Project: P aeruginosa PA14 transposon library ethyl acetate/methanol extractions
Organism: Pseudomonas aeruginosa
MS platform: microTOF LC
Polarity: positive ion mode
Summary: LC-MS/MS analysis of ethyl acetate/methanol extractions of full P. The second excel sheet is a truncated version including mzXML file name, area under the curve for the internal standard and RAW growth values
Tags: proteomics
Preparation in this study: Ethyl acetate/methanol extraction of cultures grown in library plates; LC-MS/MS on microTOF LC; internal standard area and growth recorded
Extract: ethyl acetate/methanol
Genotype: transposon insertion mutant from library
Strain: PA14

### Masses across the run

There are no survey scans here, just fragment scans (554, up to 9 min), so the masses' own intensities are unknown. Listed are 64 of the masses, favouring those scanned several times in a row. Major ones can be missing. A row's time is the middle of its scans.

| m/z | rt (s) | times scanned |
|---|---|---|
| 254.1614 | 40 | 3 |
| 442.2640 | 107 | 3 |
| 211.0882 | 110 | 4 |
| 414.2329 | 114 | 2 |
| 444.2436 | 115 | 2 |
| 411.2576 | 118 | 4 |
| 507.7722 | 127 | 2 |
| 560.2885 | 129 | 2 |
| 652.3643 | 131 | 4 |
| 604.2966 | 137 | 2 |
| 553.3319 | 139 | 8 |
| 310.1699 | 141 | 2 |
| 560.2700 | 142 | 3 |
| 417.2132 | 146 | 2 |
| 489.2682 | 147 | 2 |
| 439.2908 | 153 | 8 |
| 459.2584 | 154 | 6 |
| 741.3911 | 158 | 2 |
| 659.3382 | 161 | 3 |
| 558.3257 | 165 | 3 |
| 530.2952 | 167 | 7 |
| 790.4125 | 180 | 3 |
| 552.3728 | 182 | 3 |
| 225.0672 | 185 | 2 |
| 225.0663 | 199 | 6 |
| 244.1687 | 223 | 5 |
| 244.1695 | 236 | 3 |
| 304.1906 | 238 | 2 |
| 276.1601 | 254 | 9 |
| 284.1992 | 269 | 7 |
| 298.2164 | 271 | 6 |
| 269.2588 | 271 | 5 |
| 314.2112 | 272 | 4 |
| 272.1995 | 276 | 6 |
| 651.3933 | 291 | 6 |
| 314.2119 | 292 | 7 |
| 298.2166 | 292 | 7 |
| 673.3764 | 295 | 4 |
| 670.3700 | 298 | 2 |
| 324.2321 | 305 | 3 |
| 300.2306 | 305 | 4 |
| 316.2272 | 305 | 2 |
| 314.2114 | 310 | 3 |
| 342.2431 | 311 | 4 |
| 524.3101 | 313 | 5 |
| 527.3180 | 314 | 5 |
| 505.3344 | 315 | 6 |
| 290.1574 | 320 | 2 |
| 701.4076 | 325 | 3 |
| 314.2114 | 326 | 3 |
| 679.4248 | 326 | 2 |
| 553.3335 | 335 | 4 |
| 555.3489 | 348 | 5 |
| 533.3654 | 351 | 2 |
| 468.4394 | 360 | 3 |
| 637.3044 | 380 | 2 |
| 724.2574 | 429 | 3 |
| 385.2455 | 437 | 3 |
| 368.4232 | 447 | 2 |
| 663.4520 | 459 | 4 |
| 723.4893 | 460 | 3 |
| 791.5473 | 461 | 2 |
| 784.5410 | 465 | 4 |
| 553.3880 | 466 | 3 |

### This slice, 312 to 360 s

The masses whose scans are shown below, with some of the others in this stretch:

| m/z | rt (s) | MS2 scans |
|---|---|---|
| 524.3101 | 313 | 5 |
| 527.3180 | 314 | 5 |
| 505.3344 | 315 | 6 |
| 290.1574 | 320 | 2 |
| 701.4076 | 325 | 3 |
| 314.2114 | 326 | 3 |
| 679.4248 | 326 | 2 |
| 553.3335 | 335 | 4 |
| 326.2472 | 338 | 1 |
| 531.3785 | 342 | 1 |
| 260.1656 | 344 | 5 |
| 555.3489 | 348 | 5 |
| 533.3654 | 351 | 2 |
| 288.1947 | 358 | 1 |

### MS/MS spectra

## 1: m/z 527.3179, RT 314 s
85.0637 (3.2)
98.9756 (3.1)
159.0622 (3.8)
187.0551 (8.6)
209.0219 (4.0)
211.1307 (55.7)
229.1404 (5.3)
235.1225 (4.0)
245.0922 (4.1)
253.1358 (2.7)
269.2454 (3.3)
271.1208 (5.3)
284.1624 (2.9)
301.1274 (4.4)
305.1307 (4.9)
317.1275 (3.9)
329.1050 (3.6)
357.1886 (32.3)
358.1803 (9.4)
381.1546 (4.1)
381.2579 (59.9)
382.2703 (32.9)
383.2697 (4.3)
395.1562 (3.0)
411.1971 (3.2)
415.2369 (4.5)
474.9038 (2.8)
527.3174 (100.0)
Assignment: Likely Rha-C10-C10, CCCCCCCC(CC(=O)O)OC(=O)CC(CCCCCCC)OC1OC(C)C(O)C(O)C1O or a close isomer (C26H48O9, [M+Na]+). Likely class: Fatty Acyls.
Fragment ions: 527.3174 C26H48NaO9+ precursor | 415.2369 C21H35O8+ | 411.1971 C19H32NaO8+ | 381.2579 C20H38NaO5+ | 269.2454 C17H33O2+ | 229.1404 C10H22NaO4+ | 159.0622 C5H12NaO4+ | 85.0637 C5H9O+

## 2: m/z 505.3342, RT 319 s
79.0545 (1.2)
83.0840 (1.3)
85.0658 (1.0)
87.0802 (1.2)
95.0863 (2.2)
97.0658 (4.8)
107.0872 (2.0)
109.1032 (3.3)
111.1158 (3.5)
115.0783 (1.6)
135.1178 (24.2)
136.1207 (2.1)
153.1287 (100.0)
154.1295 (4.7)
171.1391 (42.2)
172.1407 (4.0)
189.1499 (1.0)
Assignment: Comes out with scan 1, and the two masses fit one molecule, C26H48O9, as [M+Na]+ there and [M+H]+ here. Likely Rha-C10-C10, CCCCCCCC(CC(=O)O)OC(=O)CC(CCCCCCC)OC1OC(C)C(O)C(O)C1O or a close isomer (C26H48O9, [M+H]+). Likely class: Fatty Acyls.
Fragment ions: 171.1391 C10H19O2+ | 153.1287 C10H17O+ | 135.1178 C10H15+ | 97.0658 C6H9O+

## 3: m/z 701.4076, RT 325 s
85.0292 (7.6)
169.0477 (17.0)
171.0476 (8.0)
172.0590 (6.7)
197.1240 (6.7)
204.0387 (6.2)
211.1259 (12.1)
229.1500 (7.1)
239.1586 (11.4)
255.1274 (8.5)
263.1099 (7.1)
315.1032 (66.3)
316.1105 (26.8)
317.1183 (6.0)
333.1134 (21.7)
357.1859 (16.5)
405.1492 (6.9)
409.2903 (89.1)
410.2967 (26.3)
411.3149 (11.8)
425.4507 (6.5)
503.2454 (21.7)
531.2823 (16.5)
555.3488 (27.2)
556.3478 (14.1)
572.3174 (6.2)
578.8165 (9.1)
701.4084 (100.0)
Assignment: [M+Na]+ of C34H62O13; a weak lead is CCCCCCCCCC(CC(=O)O)OC(=O)CC(CCCCCCC)OC1OC(C)C(O)C(O)C1OC1OC(C)C(O)C(O)C1O or something close to it. Likely class: Fatty Acyls.
Fragment ions: 701.4084 C34H62NaO13+ precursor | 555.3488 C28H52NaO9+ | 411.3149 C24H43O5+ | 85.0292 C4H5O2+
Possible structures for C34H62O13 [M+Na]+ (probability): CCCCCCCCCC(CC(=O)O)OC(=O)CC(CCCCCCC)OC1OC(C)C(O)C(O)C1OC1OC(C)C(O)C(O)C1O 0.38 | something else 0.62

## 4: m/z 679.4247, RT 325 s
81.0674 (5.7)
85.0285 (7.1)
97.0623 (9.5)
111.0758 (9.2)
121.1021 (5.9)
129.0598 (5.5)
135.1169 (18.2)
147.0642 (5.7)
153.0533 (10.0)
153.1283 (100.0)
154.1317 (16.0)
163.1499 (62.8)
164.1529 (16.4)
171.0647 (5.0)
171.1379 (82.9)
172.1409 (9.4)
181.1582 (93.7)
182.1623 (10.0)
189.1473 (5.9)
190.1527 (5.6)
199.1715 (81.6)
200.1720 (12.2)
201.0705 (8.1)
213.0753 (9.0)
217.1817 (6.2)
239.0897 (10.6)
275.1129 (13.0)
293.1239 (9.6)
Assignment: Elutes with scan 3, and together they fit one molecule, C34H62O13, as [M+Na]+ there and [M+H]+ here. Going by this scan only: [M+H]+ of C34H62O13; a weak lead is CCCCCCCCCC(CC(=O)OC(CCCCCCC)CC(=O)O)OC1OC(C)C(O)C(O)C1OC1OC(C)C(O)C(O)C1O or something close to it. Likely class: Fatty Acyls.
Fragment ions: 293.1239 C12H21O8+ | 275.1129 C12H19O7+ | 239.0897 C12H15O5+ | 217.1817 C12H25O3+ | 213.0753 C10H13O5+ | 201.0705 C16H9+ | 199.1715 C12H23O2+ | 189.1473 C10H21O3+ | 181.1582 C12H21O+ | 171.1379 C10H19O2+ | 171.0647 C8H11O4+ | 163.1499 C12H19+ | 153.1283 C10H17O+ | 153.0533 C8H9O3+ | 147.0642 C6H11O4+ | 135.1169 C10H15+ | 121.1021 C9H13+ | 85.0285 C4H5O2+
Possible structures for C34H62O13 [M+H]+ (probability): CCCCCCCCCC(CC(=O)OC(CCCCCCC)CC(=O)O)OC1OC(C)C(O)C(O)C1OC1OC(C)C(O)C(O)C1O 0.18 | CCCCCCCCCC(CC(=O)O)OC(=O)CC(CCCCCCC)OC1OC(C)C(O)C(O)C1OC1OC(C)C(O)C(O)C1O 0.14 | something else 0.68

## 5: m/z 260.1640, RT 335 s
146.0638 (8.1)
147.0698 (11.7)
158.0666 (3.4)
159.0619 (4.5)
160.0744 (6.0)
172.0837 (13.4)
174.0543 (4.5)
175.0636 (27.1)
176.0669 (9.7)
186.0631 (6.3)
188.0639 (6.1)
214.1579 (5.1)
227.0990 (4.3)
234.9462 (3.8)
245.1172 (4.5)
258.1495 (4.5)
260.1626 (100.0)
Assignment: [M+H]+ of C16H21NO2; a weak lead is 2-heptyl-3-hydroxy-4(1H)-Quinolone, CCCCCCCc1nc2ccccc2c(O)c1O or something close to it.

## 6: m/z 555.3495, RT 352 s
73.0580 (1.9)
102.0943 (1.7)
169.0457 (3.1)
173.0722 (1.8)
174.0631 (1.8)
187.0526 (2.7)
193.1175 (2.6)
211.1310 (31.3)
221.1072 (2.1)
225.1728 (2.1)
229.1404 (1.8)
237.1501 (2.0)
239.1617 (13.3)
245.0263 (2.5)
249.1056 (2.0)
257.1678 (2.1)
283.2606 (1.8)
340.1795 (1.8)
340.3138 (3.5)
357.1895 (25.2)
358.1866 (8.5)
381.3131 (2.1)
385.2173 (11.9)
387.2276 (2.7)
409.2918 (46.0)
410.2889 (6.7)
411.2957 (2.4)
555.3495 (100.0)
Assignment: [M+Na]+ of C28H52O9; a weak lead is CCCCCCCCCC(CC(=O)O)OC(=O)CC(CCCCCCC)OC1OC(C)C(O)C(O)C1O or something close to it. Likely class: Fatty Acyls.
Fragment ions: 555.3495 C28H52NaO9+ precursor | 409.2918 C22H42NaO5+ | 385.2173 C18H34NaO7+ | 237.1501 C14H21O3+ | 169.0457 C6H10NaO4+
Possible structures for C28H52O9 [M+Na]+ (probability): CCCCCCCCCC(CC(=O)O)OC(=O)CC(CCCCCCC)OC1OC(C)C(O)C(O)C1O 0.40 | CCCCCCCCCC(CC(=O)OC(CCCCCCC)CC(=O)O)OC1OC(C)C(O)C(O)C1O 0.15 | something else 0.45

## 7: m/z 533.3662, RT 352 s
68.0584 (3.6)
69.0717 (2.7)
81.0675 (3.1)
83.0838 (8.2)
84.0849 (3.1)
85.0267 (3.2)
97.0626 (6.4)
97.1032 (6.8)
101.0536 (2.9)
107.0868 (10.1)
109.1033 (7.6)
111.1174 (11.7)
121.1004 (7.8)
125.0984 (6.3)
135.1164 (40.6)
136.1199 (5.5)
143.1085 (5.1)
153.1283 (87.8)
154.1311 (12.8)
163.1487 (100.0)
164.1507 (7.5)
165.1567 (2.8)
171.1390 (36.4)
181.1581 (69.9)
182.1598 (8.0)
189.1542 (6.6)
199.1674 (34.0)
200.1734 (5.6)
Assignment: Elutes with scan 6, and the two masses fit one molecule, C28H52O9, as [M+Na]+ there and [M+H]+ here. That would make the ion C28H53O9+.
Fragment ions: 199.1674 C12H23O2+ | 181.1581 C12H21O+ | 171.1390 C10H19O2+ | 163.1487 C12H19+ | 153.1283 C10H17O+ | 143.1085 C8H15O2+ | 135.1164 C10H15+ | 121.1004 C9H13+ | 111.1174 C8H15+ | 107.0868 C8H11+ | 83.0838 C6H11+
Possible structures for C28H52O9 [M+H]+ (probability): CCCCCCCCCC(CC(=O)O)OC(=O)CC(CCCCCCC)OC1OC(C)C(O)C(O)C1O 0.19 | CCCCCCCCCC(CC(=O)OC(CCCCCCC)CC(=O)O)OC1OC(C)C(O)C(O)C1O 0.18 | something else 0.63

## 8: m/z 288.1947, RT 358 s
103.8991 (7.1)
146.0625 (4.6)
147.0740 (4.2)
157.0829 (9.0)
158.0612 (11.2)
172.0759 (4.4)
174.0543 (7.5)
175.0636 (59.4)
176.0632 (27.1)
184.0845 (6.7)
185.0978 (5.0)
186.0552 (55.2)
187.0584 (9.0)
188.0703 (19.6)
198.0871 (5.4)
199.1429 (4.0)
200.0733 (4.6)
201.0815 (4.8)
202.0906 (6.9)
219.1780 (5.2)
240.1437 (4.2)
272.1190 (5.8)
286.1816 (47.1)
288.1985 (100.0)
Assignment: Composition C18H26NO2+; not identified further.

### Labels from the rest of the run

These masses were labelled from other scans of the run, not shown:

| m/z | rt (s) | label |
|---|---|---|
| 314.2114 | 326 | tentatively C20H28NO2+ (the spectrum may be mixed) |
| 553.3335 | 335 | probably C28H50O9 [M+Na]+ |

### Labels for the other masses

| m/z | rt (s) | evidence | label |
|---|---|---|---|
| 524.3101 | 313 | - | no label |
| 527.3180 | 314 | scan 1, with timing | probably [M+Na]+ of the molecule that gives 505.3344 (likely Rha-C10-C10 or an isomer) |
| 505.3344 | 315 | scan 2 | likely Rha-C10-C10 or an isomer, C26H48O9 [M+H]+ |
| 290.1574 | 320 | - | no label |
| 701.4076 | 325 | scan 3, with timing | tentatively CCCCCCCCCC(CC(=O)O)OC(=O)CC(CCCCCCC)OC1OC(C)C(O)C(O)C1OC1OC(C)C(O)C(O)C1O or an isomer, C34H62O13 [M+Na]+, though it may just be [M+Na]+ of the molecule that gives 679.4248 (C34H62O13) |
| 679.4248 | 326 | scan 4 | tentatively CCCCCCCCCC(CC(=O)OC(CCCCCCC)CC(=O)O)OC1OC(C)C(O)C(O)C1OC1OC(C)C(O)C(O)C1O or an isomer, C34H62O13 [M+H]+ |
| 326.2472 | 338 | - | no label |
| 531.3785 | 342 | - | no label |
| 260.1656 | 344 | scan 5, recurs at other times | tentatively 2-heptyl-3-hydroxy-4(1H)-Quinolone or an isomer, C16H21NO2 [M+H]+ (perhaps background, or a peak's tail) |
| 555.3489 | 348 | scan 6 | tentatively CCCCCCCCCC(CC(=O)O)OC(=O)CC(CCCCCCC)OC1OC(C)C(O)C(O)C1O or an isomer, C28H52O9 [M+Na]+ |
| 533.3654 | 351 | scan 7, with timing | probably [M+H]+ of the molecule that gives 555.3489 (C28H52O9) |
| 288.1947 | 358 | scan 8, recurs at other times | probably C18H26NO2+ (perhaps background, or a peak's tail) |

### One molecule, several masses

- At 315 s, 2 masses probably come from one molecule, likely Rha-C10-C10 or an isomer (C26H48O9): 505.3344 [M+H]+ and 527.3180 [M+Na]+.
- At 348 s, 2 masses probably come from one molecule, tentatively CCCCCCCCCC(CC(=O)O)OC(=O)CC(CCCCCCC)OC1OC(C)C(O)C(O)C1O or an isomer (C28H52O9): 555.3489 [M+Na]+ and 533.3654 [M+H]+.